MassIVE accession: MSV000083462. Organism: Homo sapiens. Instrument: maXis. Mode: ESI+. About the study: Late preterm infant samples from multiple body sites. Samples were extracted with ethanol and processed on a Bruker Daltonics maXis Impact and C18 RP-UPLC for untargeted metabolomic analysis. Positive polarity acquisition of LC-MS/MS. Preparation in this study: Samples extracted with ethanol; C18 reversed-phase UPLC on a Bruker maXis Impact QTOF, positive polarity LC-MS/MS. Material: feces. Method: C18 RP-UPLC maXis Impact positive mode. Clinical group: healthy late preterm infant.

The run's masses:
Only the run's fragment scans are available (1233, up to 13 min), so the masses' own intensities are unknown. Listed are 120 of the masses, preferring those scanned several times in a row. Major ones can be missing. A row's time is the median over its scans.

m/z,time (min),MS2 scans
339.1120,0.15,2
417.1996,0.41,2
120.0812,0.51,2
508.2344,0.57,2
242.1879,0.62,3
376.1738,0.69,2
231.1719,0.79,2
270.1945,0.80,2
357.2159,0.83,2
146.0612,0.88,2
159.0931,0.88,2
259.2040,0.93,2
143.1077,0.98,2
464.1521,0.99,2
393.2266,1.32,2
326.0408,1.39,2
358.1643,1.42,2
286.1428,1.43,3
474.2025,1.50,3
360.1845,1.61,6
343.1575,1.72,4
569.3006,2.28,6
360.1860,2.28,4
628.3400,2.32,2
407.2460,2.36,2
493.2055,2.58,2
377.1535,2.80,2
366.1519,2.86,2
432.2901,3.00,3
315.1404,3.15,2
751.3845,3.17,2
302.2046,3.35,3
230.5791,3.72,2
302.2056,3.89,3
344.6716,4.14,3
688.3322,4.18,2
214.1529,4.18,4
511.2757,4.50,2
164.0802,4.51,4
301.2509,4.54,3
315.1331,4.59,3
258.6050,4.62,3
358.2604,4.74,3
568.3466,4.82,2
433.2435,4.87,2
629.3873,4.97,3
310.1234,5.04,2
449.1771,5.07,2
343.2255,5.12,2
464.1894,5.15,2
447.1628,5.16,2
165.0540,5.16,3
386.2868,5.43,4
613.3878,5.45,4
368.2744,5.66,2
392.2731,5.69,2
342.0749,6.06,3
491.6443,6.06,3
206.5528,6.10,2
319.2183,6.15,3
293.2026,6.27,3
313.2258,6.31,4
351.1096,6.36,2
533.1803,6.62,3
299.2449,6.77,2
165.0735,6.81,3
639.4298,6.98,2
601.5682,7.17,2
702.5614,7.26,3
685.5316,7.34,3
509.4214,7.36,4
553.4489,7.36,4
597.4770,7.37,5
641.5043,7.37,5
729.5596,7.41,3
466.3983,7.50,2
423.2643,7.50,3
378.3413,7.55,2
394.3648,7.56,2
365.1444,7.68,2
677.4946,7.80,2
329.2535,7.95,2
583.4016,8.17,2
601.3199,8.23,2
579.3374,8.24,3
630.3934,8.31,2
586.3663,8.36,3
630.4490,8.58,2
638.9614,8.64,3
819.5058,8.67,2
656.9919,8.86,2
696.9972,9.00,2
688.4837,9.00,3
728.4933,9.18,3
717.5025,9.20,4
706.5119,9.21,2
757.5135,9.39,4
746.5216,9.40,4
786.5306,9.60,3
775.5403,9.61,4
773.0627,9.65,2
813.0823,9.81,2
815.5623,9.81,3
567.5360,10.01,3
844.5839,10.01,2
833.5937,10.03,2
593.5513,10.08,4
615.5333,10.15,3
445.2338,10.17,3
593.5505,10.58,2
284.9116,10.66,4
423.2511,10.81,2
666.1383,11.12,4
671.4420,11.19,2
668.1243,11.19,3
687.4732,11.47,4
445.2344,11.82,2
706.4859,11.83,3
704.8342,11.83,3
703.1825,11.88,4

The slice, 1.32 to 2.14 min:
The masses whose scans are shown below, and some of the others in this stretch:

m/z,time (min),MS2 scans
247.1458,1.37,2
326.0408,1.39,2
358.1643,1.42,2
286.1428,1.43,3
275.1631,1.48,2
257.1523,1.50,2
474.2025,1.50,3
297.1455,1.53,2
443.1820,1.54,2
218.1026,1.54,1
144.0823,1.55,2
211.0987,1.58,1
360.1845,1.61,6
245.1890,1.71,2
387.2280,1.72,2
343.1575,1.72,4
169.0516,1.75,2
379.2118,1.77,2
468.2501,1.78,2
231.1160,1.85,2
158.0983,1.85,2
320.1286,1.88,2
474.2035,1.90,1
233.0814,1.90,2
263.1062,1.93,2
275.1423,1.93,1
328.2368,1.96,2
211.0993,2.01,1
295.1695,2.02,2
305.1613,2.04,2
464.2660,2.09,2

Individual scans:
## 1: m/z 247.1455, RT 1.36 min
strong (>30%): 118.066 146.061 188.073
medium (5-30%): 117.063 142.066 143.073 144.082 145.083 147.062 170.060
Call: The ion is C14H19N2O2+. (p = 1.00). Likely class: Carboxylic acids and derivatives.
Fragment ions:
- 118.066: C8H8N+
- 142.066: C10H8N+
- 144.082: C10H10N+
- 146.061: C9H8NO+
- 170.060: C11H8NO+
- 188.073: C11H10NO2+ loss of C3H9N

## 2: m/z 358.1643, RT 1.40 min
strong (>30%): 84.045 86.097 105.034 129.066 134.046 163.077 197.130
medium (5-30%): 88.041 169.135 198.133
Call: Likely formula C15H23N3O7 ([M+H]+, ion C15H24N3O7+). (p = 0.85).
Fragment ions:
- 84.045: C4H6NO+
- 86.097: C5H12N+
- 88.041: C3H6NO2+
- 105.034: C7H5O+
- 129.066: C5H9N2O2+
- 134.046: C4H8NO4+
- 163.077: C10H11O2+
- 169.135: C9H17N2O+
- 197.130: C10H17N2O2+

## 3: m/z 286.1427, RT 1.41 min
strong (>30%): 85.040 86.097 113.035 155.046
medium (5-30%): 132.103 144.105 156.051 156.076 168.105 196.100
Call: Likely formula C12H19N3O5 ([M+H]+, ion C12H20N3O5+). (p = 0.93).
Fragment ions:
- 85.040: C3H5N2O+
- 86.097: C5H12N+
- 113.035: C4H5N2O2+
- 132.103: C6H14NO2+
- 155.046: C6H7N2O3+
- 156.076: C6H10N3O2+
- 196.100: C10H14NO3+ loss of C2H6N2O2
Chance of each structure for C12H19N3O5 [M+H]+:
- CC(C)CC(NC(=O)CCN1CC(O)=NC1=O)C(=O)O (in silico) 0.11
- something else 0.89

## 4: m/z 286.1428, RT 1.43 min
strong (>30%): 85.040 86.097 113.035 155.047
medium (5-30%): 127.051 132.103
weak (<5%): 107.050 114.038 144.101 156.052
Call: Likely formula C12H19N3O5 ([M+H]+, ion C12H20N3O5+). (p = 0.95). Likely class: Carboxylic acids and derivatives.
Fragment ions:
- 85.040: C3H5N2O+
- 86.097: C5H12N+
- 113.035: C4H5N2O2+
- 127.051: C5H7N2O2+
- 132.103: C6H14NO2+
- 155.047: C6H7N2O3+
Chance of each structure for C12H19N3O5 [M+H]+:
- CC(C)CC(NC(=O)CCN1CC(O)=NC1=O)C(=O)O (in silico) 0.11
- something else 0.89

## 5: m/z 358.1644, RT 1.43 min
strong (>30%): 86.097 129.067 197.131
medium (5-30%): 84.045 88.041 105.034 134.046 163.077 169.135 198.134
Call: Likely formula C15H23N3O7 ([M+H]+, ion C15H24N3O7+). (p = 0.85).
Fragment ions:
- 84.045: C4H6NO+
- 86.097: C5H12N+
- 88.041: C3H6NO2+
- 105.034: C7H5O+
- 129.067: C5H9N2O2+
- 134.046: C4H8NO4+
- 163.077: C10H11O2+
- 169.135: C9H17N2O+
- 197.131: C10H17N2O2+

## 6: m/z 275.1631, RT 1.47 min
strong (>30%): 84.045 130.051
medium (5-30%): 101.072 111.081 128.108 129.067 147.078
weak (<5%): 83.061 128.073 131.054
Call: Likely formula C12H22N2O5 ([M+H]+, ion C12H23N2O5+). (p = 0.98). Likely class: Carboxylic acids and derivatives.
Fragment ions:
- 84.045: C4H6NO+
- 101.072: C4H9N2O+
- 111.081: C7H11O+
- 128.073: C6H10NO2+
- 128.108: C7H14NO+
- 129.067: C5H9N2O2+
- 130.051: C5H8NO3+
- 147.078: C5H11N2O3+

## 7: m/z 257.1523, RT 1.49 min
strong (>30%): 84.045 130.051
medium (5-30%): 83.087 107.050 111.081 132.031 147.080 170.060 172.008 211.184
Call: The ion is C12H21N2O4+. A better scan would help confirm this. (p = 0.96).
Fragment ions:
- 83.087: C6H11+
- 84.045: C4H6NO+
- 107.050: C7H7O+
- 111.081: C7H11O+
- 130.051: C5H8NO3+
- 132.031: C4H6NO4+
- 147.080: C10H11O+
Chance of each structure for C12H20N2O4 [M+H]+:
- N(2)-[(2E)-3-methylhex-2-enoyl]-glutamine, CCCC(C)=CC(=O)NC(CCC(N)=O)C(=O)O 0.15
- 5-amino-2-(hept-2-enoylamino)-5-oxopentanoic acid, CCCCC=CC(=O)NC(CCC(N)=O)C(=O)O (in silico) 0.06
- something else 0.79

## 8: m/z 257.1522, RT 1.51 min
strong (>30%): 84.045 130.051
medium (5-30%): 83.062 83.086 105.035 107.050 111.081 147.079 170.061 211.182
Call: Likely formula C12H20N2O4 ([M+H]+, ion C12H21N2O4+). (p = 0.70).
Fragment ions:
- 83.062: C4H7N2+
- 83.086: C6H11+
- 84.045: C4H6NO+
- 105.035: C7H5O+
- 107.050: C7H7O+
- 111.081: C7H11O+
- 130.051: C5H8NO3+
- 147.079: C5H11N2O3+
Chance of each structure for C12H20N2O4 [M+H]+:
- N(2)-[(2E)-3-methylhex-2-enoyl]-glutamine, CCCC(C)=CC(=O)NC(CCC(N)=O)C(=O)O 0.17
- 5-amino-2-(hept-2-enoylamino)-5-oxopentanoic acid, CCCCC=CC(=O)NC(CCC(N)=O)C(=O)O (in silico) 0.06
- something else 0.77

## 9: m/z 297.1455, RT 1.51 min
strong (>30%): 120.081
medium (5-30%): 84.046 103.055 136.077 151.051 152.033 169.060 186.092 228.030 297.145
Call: Elutes with scan 6, and the two masses fit one molecule, C12H22N2O5, as [M+H]+ there and [M+Na]+ here. So this ion is probably C12H22N2NaO5+.
Fragment ions:
- 84.046: C4H6NO+
- 103.055: C8H7+
- 120.081: C8H10N+
- 136.077: C8H10NO+
- 152.033: C5H7NNaO3+
- 297.145: C12H22N2NaO5+ precursor

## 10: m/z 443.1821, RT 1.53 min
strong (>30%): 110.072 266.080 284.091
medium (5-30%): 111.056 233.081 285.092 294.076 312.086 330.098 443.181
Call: Candidate ion formulas, none certain: C23H27N2O7+, score 0.40.

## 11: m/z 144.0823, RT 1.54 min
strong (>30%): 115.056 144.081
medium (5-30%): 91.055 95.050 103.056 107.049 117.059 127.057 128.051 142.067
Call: The ion is C10H10N+. (p = 0.96). Likely class: Indoles and derivatives. A better scan would help confirm this.
Fragment ions:
- 91.055: C7H7+ loss of C3H3N
- 103.056: C8H7+ loss of C2H3N
- 115.056: C9H7+ loss of CH3N
- 127.057: C10H7+ loss of NH3
- 128.051: C9H6N+ loss of CH4
- 144.081: C10H10N+ precursor

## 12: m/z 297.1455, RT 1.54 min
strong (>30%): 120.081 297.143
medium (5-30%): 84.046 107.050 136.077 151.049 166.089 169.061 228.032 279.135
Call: Elutes with scan 6, and the two masses fit one molecule, C12H22N2O5, as [M+H]+ there and [M+Na]+ here. From this scan alone: Best ion formula, uncertain: C14H21N2O5+. (p = 0.76). Likely class: Carboxylic acids and derivatives.
Fragment ions:
- 84.046: C4H6NO+
- 107.050: C7H7O+
- 120.081: C8H10N+
- 136.077: C8H10NO+
- 166.089: C9H12NO2+
- 169.061: C7H9N2O3+
- 279.135: C14H19N2O4+ loss of H2O
- 297.143: C14H21N2O5+ precursor

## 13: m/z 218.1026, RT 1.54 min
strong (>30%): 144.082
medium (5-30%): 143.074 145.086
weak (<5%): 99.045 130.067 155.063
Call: Best ion formula, uncertain: C13H16NS+. (p = 0.69).
Fragment ions:
- 144.082: C10H10N+ loss of C3H6S

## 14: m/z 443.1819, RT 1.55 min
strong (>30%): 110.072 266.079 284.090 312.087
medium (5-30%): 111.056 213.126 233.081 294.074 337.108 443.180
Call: Candidate ion formulas, none certain: C23H27N2O7+, score 0.40.

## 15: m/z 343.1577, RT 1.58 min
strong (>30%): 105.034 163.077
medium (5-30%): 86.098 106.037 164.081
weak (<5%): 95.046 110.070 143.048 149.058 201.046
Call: [M+H]+ of C20H22O5; probably Di(propylene glycol) dibenzoate, CC(COCC(C)OC(=O)c1ccccc1)OC(=O)c1ccccc1 or a near isomer. A better scan would help confirm this. (p = 0.72).
Fragment ions:
- 105.034: C7H5O+
- 163.077: C10H11O2+
Chance of each structure for C20H22O5 [M+H]+:
- Di(propylene glycol) dibenzoate, CC(COCC(C)OC(=O)c1ccccc1)OC(=O)c1ccccc1 0.40
- 3-(3-benzoyloxypropoxy)propyl benzoate, O=C(OCCCOCCCOC(=O)c1ccccc1)c1ccccc1 0.16
- 2-(2-benzoyloxypropoxy)propyl benzoate, CC(COC(=O)c1ccccc1)OCC(C)OC(=O)c1ccccc1 0.10
- 3-(2-benzoyloxypropoxy)propyl benzoate, CC(COCCCOC(=O)c1ccccc1)OC(=O)c1ccccc1 0.09
- something else 0.25

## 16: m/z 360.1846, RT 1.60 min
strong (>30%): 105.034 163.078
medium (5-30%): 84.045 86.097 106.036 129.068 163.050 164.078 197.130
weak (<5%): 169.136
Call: Best ion formula, uncertain: C20H26NO5+. A better scan would help confirm this. (p = 0.88).
Fragment ions:
- 84.045: C4H6NO+
- 86.097: C5H12N+
- 105.034: C7H5O+
- 163.078: C10H11O2+

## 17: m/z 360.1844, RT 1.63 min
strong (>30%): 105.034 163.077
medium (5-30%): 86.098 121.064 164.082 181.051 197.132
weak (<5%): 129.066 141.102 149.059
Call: [M+NH4]+ of C20H22O5; best candidate, uncertain: Di(propylene glycol) dibenzoate, CC(COCC(C)OC(=O)c1ccccc1)OC(=O)c1ccccc1. (p = 0.61).
Fragment ions:
- 105.034: C7H5O+
- 121.064: C8H9O+
- 149.059: C9H9O2+
- 163.077: C10H11O2+
- 181.051: C9H9O4+
- 197.132: C15H17+
Chance of each structure for C20H22O5 [M+NH4]+:
- Di(propylene glycol) dibenzoate, CC(COCC(C)OC(=O)c1ccccc1)OC(=O)c1ccccc1 0.61
- 2-(2-benzoyloxypropoxy)propyl benzoate, CC(COC(=O)c1ccccc1)OCC(C)OC(=O)c1ccccc1 0.14
- 2-(1-benzoyloxypropan-2-yloxy)propyl benzoate, CC(COC(=O)c1ccccc1)OC(C)COC(=O)c1ccccc1 0.06
- 3-(3-benzoyloxypropoxy)propyl benzoate, O=C(OCCCOCCCOC(=O)c1ccccc1)c1ccccc1 0.04
- something else 0.15

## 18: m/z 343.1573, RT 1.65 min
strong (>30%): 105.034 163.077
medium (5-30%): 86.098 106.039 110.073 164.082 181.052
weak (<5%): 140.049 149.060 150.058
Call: [M+H]+ of C20H22O5; best candidate, uncertain: Di(propylene glycol) dibenzoate, CC(COCC(C)OC(=O)c1ccccc1)OC(=O)c1ccccc1. (p = 0.59). Likely class: Benzene and substituted derivatives.
Fragment ions:
- 105.034: C7H5O+
- 163.077: C10H11O2+
- 181.052: C9H9O4+
Chance of each structure for C20H22O5 [M+H]+:
- Di(propylene glycol) dibenzoate, CC(COCC(C)OC(=O)c1ccccc1)OC(=O)c1ccccc1 0.59
- 2-(2-benzoyloxypropoxy)propyl benzoate, CC(COC(=O)c1ccccc1)OCC(C)OC(=O)c1ccccc1 0.11
- 3-(3-benzoyloxypropoxy)propyl benzoate, O=C(OCCCOCCCOC(=O)c1ccccc1)c1ccccc1 0.10
- 2-(1-benzoyloxypropan-2-yloxy)propyl benzoate, CC(COC(=O)c1ccccc1)OC(C)COC(=O)c1ccccc1 0.09
- something else 0.11

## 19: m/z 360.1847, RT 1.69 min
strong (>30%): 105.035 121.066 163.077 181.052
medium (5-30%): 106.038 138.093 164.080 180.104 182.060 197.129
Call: The ion is C20H26NO5+. A better scan would help confirm this. (p = 0.91).
Fragment ions:
- 105.035: C7H5O+
- 121.066: C8H9O+
- 163.077: C10H11O2+
- 180.104: C10H14NO2+
- 181.052: C9H9O4+
- 182.060: C12H8NO+

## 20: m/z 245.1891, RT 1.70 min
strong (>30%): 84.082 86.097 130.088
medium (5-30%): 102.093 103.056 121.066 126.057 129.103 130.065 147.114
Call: Best ion formula, uncertain: C12H25N2O3+. A better scan would help confirm this. (p = 0.66).
Fragment ions:
- 84.082: C5H10N+
- 86.097: C5H12N+
- 102.093: C5H12NO+
- 103.056: C8H7+
- 121.066: C8H9O+
- 126.057: C6H8NO2+
- 129.103: C6H13N2O+
- 130.065: C9H8N+
- 130.088: C6H12NO2+
- 147.114: C6H15N2O2+ loss of C6H10O
Chance of each structure for C12H24N2O3 [M+H]+:
- Leucylleucine, CC(C)CC(N)C(=O)NC(CC(C)C)C(=O)O 0.14
- H-Ile-Leu-OH, CCC(C)C(N)C(=O)NC(CC(C)C)C(=O)O 0.06
- H-Leu-Ile-OH, CCC(C)C(NC(=O)C(N)CC(C)C)C(=O)O 0.04
- Isoleucylisoleucine, CCC(C)C(N)C(=O)NC(C(=O)O)C(C)CC 0.04
- something else 0.72

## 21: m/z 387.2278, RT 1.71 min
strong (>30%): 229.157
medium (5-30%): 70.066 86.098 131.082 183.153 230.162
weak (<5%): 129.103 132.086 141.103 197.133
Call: Likely formula C17H30N4O6 ([M+H]+, ion C17H31N4O6+). (p = 0.98). Likely class: Polypeptides.
Fragment ions:
- 70.066: C4H8N+
- 86.098: C5H12N+
- 129.103: C6H13N2O+
- 131.082: C5H11N2O2+
- 197.133: C15H17+
Chance of each structure for C17H30N4O6 [M+H]+:
- CC(C)CC(NC(=O)C1CCCN1C(=O)C(C)NC(=O)C(N)CO)C(=O)O (in silico) 0.05
- CCC(C)C(NC(=O)C1CCCN1C(=O)C(C)NC(=O)C(N)CO)C(=O)O (in silico) 0.05
- something else 0.90

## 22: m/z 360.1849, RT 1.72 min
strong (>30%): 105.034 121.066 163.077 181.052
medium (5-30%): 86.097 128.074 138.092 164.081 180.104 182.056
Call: The ion is C20H26NO5+. A better scan would help confirm this. (p = 0.93).
Fragment ions:
- 105.034: C7H5O+
- 121.066: C8H9O+
- 163.077: C10H11O2+
- 180.104: C10H14NO2+

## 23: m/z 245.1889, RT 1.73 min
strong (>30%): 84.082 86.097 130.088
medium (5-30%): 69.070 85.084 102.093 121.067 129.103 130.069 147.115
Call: Best ion formula, uncertain: C12H25N2O3+. A better scan would help confirm this. (p = 0.78).
Fragment ions:
- 69.070: C5H9+
- 84.082: C5H10N+
- 86.097: C5H12N+
- 102.093: C5H12NO+
- 121.067: C8H9O+
- 129.103: C6H13N2O+
- 130.088: C6H12NO2+
- 147.115: C6H15N2O2+ loss of C6H10O
Chance of each structure for C12H24N2O3 [M+H]+:
- Leucylleucine, CC(C)CC(N)C(=O)NC(CC(C)C)C(=O)O 0.16
- H-Ile-Leu-OH, CCC(C)C(N)C(=O)NC(CC(C)C)C(=O)O 0.07
- H-Leu-Ile-OH, CCC(C)C(NC(=O)C(N)CC(C)C)C(=O)O 0.04
- Isoleucylisoleucine, CCC(C)C(N)C(=O)NC(C(=O)O)C(C)CC 0.04
- something else 0.69

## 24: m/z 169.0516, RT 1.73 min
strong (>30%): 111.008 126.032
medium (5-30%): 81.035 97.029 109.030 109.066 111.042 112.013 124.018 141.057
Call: [M+H]+ of C8H8O4; best candidate, uncertain: 2,6-Dimethoxyquinone, COC1=CC(=O)C=C(OC)C1=O. (p = 0.60).
Fragment ions:
- 81.035: C5H5O+ loss of C3H4O3
- 97.029: C5H5O2+ loss of C3H4O2
- 109.030: C6H5O2+ loss of C2H4O2
- 111.008: C5H3O3+ loss of C3H6O
- 141.057: C7H9O3+ loss of CO
Chance of each structure for C8H8O4 [M+H]+:
- 2,6-Dimethoxyquinone, COC1=CC(=O)C=C(OC)C1=O 0.60
- 2,5-Dimethoxy-1,4-benzoquinone, COC1=CC(=O)C(OC)=CC1=O 0.14
- 4,5-dimethoxycyclohexa-3,5-diene-1,2-dione, COC1=CC(=O)C(=O)C=C1OC 0.05
- 3,5-dimethoxycyclohexa-3,5-diene-1,2-dione, COC1=CC(=O)C(=O)C(OC)=C1 0.04
- something else 0.17

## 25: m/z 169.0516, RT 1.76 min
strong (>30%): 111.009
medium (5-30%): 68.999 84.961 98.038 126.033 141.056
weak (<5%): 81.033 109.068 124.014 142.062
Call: [M+H]+ of C8H8O4; best candidate, uncertain: 2,6-Dimethoxyquinone, COC1=CC(=O)C=C(OC)C1=O. (p = 0.60). Likely class: Organooxygen compounds.
Fragment ions:
- 68.999: C3HO2+
- 81.033: C5H5O+ loss of C3H4O3
- 111.009: C5H3O3+ loss of C3H6O
- 141.056: C7H9O3+ loss of CO
Chance of each structure for C8H8O4 [M+H]+:
- 2,6-Dimethoxyquinone, COC1=CC(=O)C=C(OC)C1=O 0.60
- 2,5-Dimethoxy-1,4-benzoquinone, COC1=CC(=O)C(OC)=CC1=O 0.14
- 4,5-dimethoxycyclohexa-3,5-diene-1,2-dione, COC1=CC(=O)C(=O)C=C1OC 0.05
- 3,5-dimethoxycyclohexa-3,5-diene-1,2-dione, COC1=CC(=O)C(=O)C(OC)=C1 0.04
- something else 0.17

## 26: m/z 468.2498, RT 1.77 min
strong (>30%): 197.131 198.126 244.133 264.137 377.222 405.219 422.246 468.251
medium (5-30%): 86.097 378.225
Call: Precursor loses CH2O2 to 422.246. Candidate ion formulas, none certain: C26H34N3O5+, score 0.75. The first would be C26H33N3O5 as [M+H]+. Assuming C26H34N3O5+: fragments: 422.246 C25H32N3O3+, 405.219 C25H29N2O3+, 377.222 C24H29N2O2+, 197.131 C10H17N2O2+, 86.097 C5H12N+.

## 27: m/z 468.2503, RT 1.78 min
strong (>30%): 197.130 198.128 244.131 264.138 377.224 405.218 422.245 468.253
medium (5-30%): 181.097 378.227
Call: Precursor loses CH2O2 to 422.245. Candidate ion formulas, none certain: C26H34N3O5+, score 0.65. The first would be C26H33N3O5 as [M+H]+. Assuming C26H34N3O5+: peaks explained: 422.245 C25H32N3O3+, 405.218 C25H29N2O3+, 377.224 C24H29N2O2+, 244.131 C10H18N3O4+, 198.128 C14H16N+, 197.130 C10H17N2O2+, 181.097 C9H13N2O2+.

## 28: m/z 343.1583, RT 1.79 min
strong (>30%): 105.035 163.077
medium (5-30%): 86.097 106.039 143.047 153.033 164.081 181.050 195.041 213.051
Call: [M+H]+ of C20H22O5; best candidate, uncertain: Di(propylene glycol) dibenzoate, CC(COCC(C)OC(=O)c1ccccc1)OC(=O)c1ccccc1. A better scan would help confirm this. (p = 0.53).
Fragment ions:
- 105.035: C7H5O+
- 163.077: C10H11O2+
- 181.050: C9H9O4+
Chance of each structure for C20H22O5 [M+H]+:
- Di(propylene glycol) dibenzoate, CC(COCC(C)OC(=O)c1ccccc1)OC(=O)c1ccccc1 0.53
- 3-(3-benzoyloxypropoxy)propyl benzoate, O=C(OCCCOCCCOC(=O)c1ccccc1)c1ccccc1 0.13
- 2-(2-benzoyloxypropoxy)propyl benzoate, CC(COC(=O)c1ccccc1)OCC(C)OC(=O)c1ccccc1 0.10
- 3-(2-benzoyloxypropoxy)propyl benzoate, CC(COCCCOC(=O)c1ccccc1)OC(=O)c1ccccc1 0.07
- something else 0.17

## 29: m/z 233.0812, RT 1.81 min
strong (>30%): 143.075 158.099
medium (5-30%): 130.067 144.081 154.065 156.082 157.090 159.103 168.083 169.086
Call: Reads as calcium adduct ion (CaC7H17N2O4+). (p = 0.52)

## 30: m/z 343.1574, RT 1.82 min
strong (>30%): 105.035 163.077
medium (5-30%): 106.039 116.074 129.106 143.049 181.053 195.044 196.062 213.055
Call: [M+H]+ of C20H22O5; best candidate, uncertain: Di(propylene glycol) dibenzoate, CC(COCC(C)OC(=O)c1ccccc1)OC(=O)c1ccccc1. (p = 0.58). Likely class: Benzene and substituted derivatives.
Fragment ions:
- 105.035: C7H5O+
- 143.049: C10H7O+
- 163.077: C10H11O2+
- 195.044: C13H7O2+
- 213.055: C13H9O3+
Chance of each structure for C20H22O5 [M+H]+:
- Di(propylene glycol) dibenzoate, CC(COCC(C)OC(=O)c1ccccc1)OC(=O)c1ccccc1 0.58
- 2-(2-benzoyloxypropoxy)propyl benzoate, CC(COC(=O)c1ccccc1)OCC(C)OC(=O)c1ccccc1 0.11
- 3-(3-benzoyloxypropoxy)propyl benzoate, O=C(OCCCOCCCOC(=O)c1ccccc1)c1ccccc1 0.10
- 2-(1-benzoyloxypropan-2-yloxy)propyl benzoate, CC(COC(=O)c1ccccc1)OC(C)COC(=O)c1ccccc1 0.09
- something else 0.12

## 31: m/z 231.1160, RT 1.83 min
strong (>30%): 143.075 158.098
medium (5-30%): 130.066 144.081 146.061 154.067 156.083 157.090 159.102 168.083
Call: [M+H]+ of C13H14N2O2, probably Tetrahydroharman-3-carboxylic acid, CC1NC(C(=O)O)Cc2c1[nH]c1ccccc21. (p = 0.86). Likely class: Harmala alkaloids.
Fragment ions:
- 130.066: C9H8N+ indolylmethyl (quinolinium)
- 146.061: C9H8NO+ loss of C4H7NO
- 154.067: C11H8N+ loss of C2H7NO2
- 156.083: C11H10N+ loss of C2H5NO2
- 158.098: C11H12N+ loss of C2H3NO2
- 168.083: C12H10N+ loss of CH5NO2
Chance of each structure for C13H14N2O2 [M+H]+:
- Tetrahydroharman-3-carboxylic acid, CC1NC(C(=O)O)Cc2c1[nH]c1ccccc21 0.86
- something else 0.14

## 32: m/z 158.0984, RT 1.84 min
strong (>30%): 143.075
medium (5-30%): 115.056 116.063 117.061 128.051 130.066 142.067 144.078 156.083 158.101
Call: The ion is C11H12N+. Possibly formed in the source. (p = 1.00).
Fragment ions:
- 115.056: C9H7+ loss of C2H5N
- 128.051: C9H6N+ loss of C2H6
- 130.066: C9H8N+ loss of C2H4
- 142.067: C10H8N+ loss of CH4

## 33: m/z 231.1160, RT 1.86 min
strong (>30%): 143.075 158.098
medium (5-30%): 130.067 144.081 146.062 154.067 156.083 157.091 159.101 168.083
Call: [M+H]+ of C13H14N2O2, probably Tetrahydroharman-3-carboxylic acid, CC1NC(C(=O)O)Cc2c1[nH]c1ccccc21. (p = 0.86). Likely class: Harmala alkaloids.
Fragment ions:
- 130.067: C9H8N+ indolylmethyl (quinolinium)
- 146.062: C9H8NO+ loss of C4H7NO
- 154.067: C11H8N+ loss of C2H7NO2
- 156.083: C11H10N+ loss of C2H5NO2
- 158.098: C11H12N+ loss of C2H3NO2
- 168.083: C12H10N+ loss of CH5NO2
Chance of each structure for C13H14N2O2 [M+H]+:
- Tetrahydroharman-3-carboxylic acid, CC1NC(C(=O)O)Cc2c1[nH]c1ccccc21 0.86
- something else 0.14

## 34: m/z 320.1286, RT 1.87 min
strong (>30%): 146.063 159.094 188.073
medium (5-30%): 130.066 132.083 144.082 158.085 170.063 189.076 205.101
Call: Candidate ion formulas, none certain: C12H22N3O5S+, score 0.40.

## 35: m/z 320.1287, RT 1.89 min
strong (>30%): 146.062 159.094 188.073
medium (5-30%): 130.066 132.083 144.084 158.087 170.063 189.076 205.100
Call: Candidate ion formulas, none certain: C12H22N3O5S+, score 0.46.

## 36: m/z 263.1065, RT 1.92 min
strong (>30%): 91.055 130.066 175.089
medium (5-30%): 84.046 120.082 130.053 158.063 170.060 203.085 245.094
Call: Precursor loses C2H4O2 to 203.085. Fragments with one fitting formula: 84.046 C4H6NO+. Candidate ion formulas, none certain: C10H19N2O4S+, score 0.45.

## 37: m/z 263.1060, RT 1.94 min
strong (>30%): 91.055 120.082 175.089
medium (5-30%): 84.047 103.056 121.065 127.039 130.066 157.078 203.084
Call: [M+H]+ of C13H14N2O4; a weak lead is O=C(O)CC1NC(=O)C(Cc2ccccc2)NC1=O or something close to it. (p = 0.67). Likely class: Carboxylic acids and derivatives.
Fragment ions:
- 91.055: C7H7+
- 103.056: C8H7+
- 120.082: C8H10N+
- 121.065: C8H9O+
- 127.039: C6H7O3+
- 130.066: C9H8N+
- 157.078: C10H9N2+
- 175.089: C10H11N2O+ loss of C3H4O3
- 203.084: C11H11N2O2+ loss of C2H4O2

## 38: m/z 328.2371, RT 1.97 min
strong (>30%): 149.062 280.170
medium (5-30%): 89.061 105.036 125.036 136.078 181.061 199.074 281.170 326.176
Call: Fragments with one fitting formula: 89.061 C4H9O2+.

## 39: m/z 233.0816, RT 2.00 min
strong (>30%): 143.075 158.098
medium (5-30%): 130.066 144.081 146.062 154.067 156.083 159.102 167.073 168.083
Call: The ion is C11H14NaO4+. Another ion of the same compound would help confirm this. Much of the strong signal is not assigned to this ion.

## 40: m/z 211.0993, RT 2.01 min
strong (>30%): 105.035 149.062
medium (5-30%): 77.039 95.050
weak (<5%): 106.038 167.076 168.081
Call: [M+H]+ of C11H14O4; best candidate, uncertain: 2-(2-Hydroxyethoxy)ethyl benzoate, O=C(OCCOCCO)c1ccccc1. A better scan would help confirm this. (p = 0.51).
Fragment ions:
- 77.039: C6H5+
- 95.050: C6H7O+
- 105.035: C7H5O+
- 149.062: C9H9O2+ loss of C2H6O2
Chance of each structure for C11H14O4 [M+H]+:
- 2-(2-Hydroxyethoxy)ethyl benzoate, O=C(OCCOCCO)c1ccccc1 0.51
- something else 0.49

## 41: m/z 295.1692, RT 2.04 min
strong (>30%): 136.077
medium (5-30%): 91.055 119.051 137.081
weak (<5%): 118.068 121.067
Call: H-Tyr-Leu-OH, CC(C)CC(NC(=O)C(N)Cc1ccc(O)cc1)C(=O)O or a close isomer (C15H22N2O4, [M+H]+). (p = 0.95).
Fragment ions:
- 91.055: C7H7+
- 119.051: C8H7O+
- 136.077: C8H10NO+
Chance of each structure for C15H22N2O4 [M+H]+:
- H-Tyr-Leu-OH, CC(C)CC(NC(=O)C(N)Cc1ccc(O)cc1)C(=O)O 0.41
- H-Tyr-Ile-OH, CCC(C)C(NC(=O)C(N)Cc1ccc(O)cc1)C(=O)O 0.09
- something else 0.50

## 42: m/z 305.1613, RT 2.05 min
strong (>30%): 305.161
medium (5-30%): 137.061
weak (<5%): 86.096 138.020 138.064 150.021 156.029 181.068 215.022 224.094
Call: [M+Na]+ of C12H26O7; best candidate, uncertain: Hexaethylene glycol, OCCOCCOCCOCCOCCOCCO. Another ion of the same compound would help confirm this. (p = 0.61).
Fragment ions:
- 137.061: C8H9O2+
- 305.161: C12H26NaO7+ precursor

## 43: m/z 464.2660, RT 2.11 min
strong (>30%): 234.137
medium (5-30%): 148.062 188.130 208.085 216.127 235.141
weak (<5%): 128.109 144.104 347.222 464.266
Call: Candidate ion formulas, none certain: C25H38NO7+, score 0.33.

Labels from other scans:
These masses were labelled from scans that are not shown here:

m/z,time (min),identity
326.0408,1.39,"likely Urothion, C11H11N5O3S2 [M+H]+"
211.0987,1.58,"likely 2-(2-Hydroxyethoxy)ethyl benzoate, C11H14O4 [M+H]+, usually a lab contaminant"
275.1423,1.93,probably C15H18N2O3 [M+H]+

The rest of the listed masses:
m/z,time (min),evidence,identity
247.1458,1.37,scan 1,C14H19N2O2+
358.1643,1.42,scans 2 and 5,probably C15H23N3O7 [M+H]+
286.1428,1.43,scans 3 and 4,probably C12H19N3O5 [M+H]+
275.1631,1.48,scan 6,probably C12H22N2O5 [M+H]+
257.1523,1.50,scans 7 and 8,probably C12H20N2O4 [M+H]+
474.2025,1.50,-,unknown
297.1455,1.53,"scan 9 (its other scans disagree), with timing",probably [M+Na]+ of the molecule that gives 275.1631 (C12H22N2O5)
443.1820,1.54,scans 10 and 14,unknown
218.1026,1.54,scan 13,tentatively C13H16NS+
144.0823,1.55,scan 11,probably C10H10N+
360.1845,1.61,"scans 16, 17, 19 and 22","tentatively Di(propylene glycol) dibenzoate, C20H22O5 [M+NH4]+, usually a lab contaminant"
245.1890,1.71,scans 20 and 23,tentatively C12H25N2O3+
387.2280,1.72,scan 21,probably C17H30N4O6 [M+H]+
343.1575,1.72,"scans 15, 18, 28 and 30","likely Di(propylene glycol) dibenzoate or an isomer, C20H22O5 [M+H]+, usually a lab contaminant"
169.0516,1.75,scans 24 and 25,"tentatively 2,6-Dimethoxyquinone, C8H8O4 [M+H]+"
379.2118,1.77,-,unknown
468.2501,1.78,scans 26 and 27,unknown
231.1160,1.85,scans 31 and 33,"likely Tetrahydroharman-3-carboxylic acid, C13H14N2O2 [M+H]+"
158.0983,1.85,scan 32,C11H12N+
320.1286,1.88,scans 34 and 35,unknown
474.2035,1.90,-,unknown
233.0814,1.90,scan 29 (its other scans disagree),probably a calcium adduct ion
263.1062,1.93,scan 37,"tentatively O=C(O)CC1NC(=O)C(Cc2ccccc2)NC1=O or an isomer, C13H14N2O4 [M+H]+"
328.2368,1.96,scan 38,unknown
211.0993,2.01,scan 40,"tentatively 2-(2-Hydroxyethoxy)ethyl benzoate, C11H14O4 [M+H]+, usually a lab contaminant"
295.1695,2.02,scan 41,"H-Tyr-Leu-OH or an isomer, C15H22N2O4 [M+H]+"
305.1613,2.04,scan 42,"tentatively Hexaethylene glycol, C12H26O7 [M+Na]+, usually a lab contaminant"
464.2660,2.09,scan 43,unknown

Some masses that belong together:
- At 1.48 min, 2 masses probably come from one molecule, C12H22N2O5: 275.1631 [M+H]+ and 297.1455 [M+Na]+.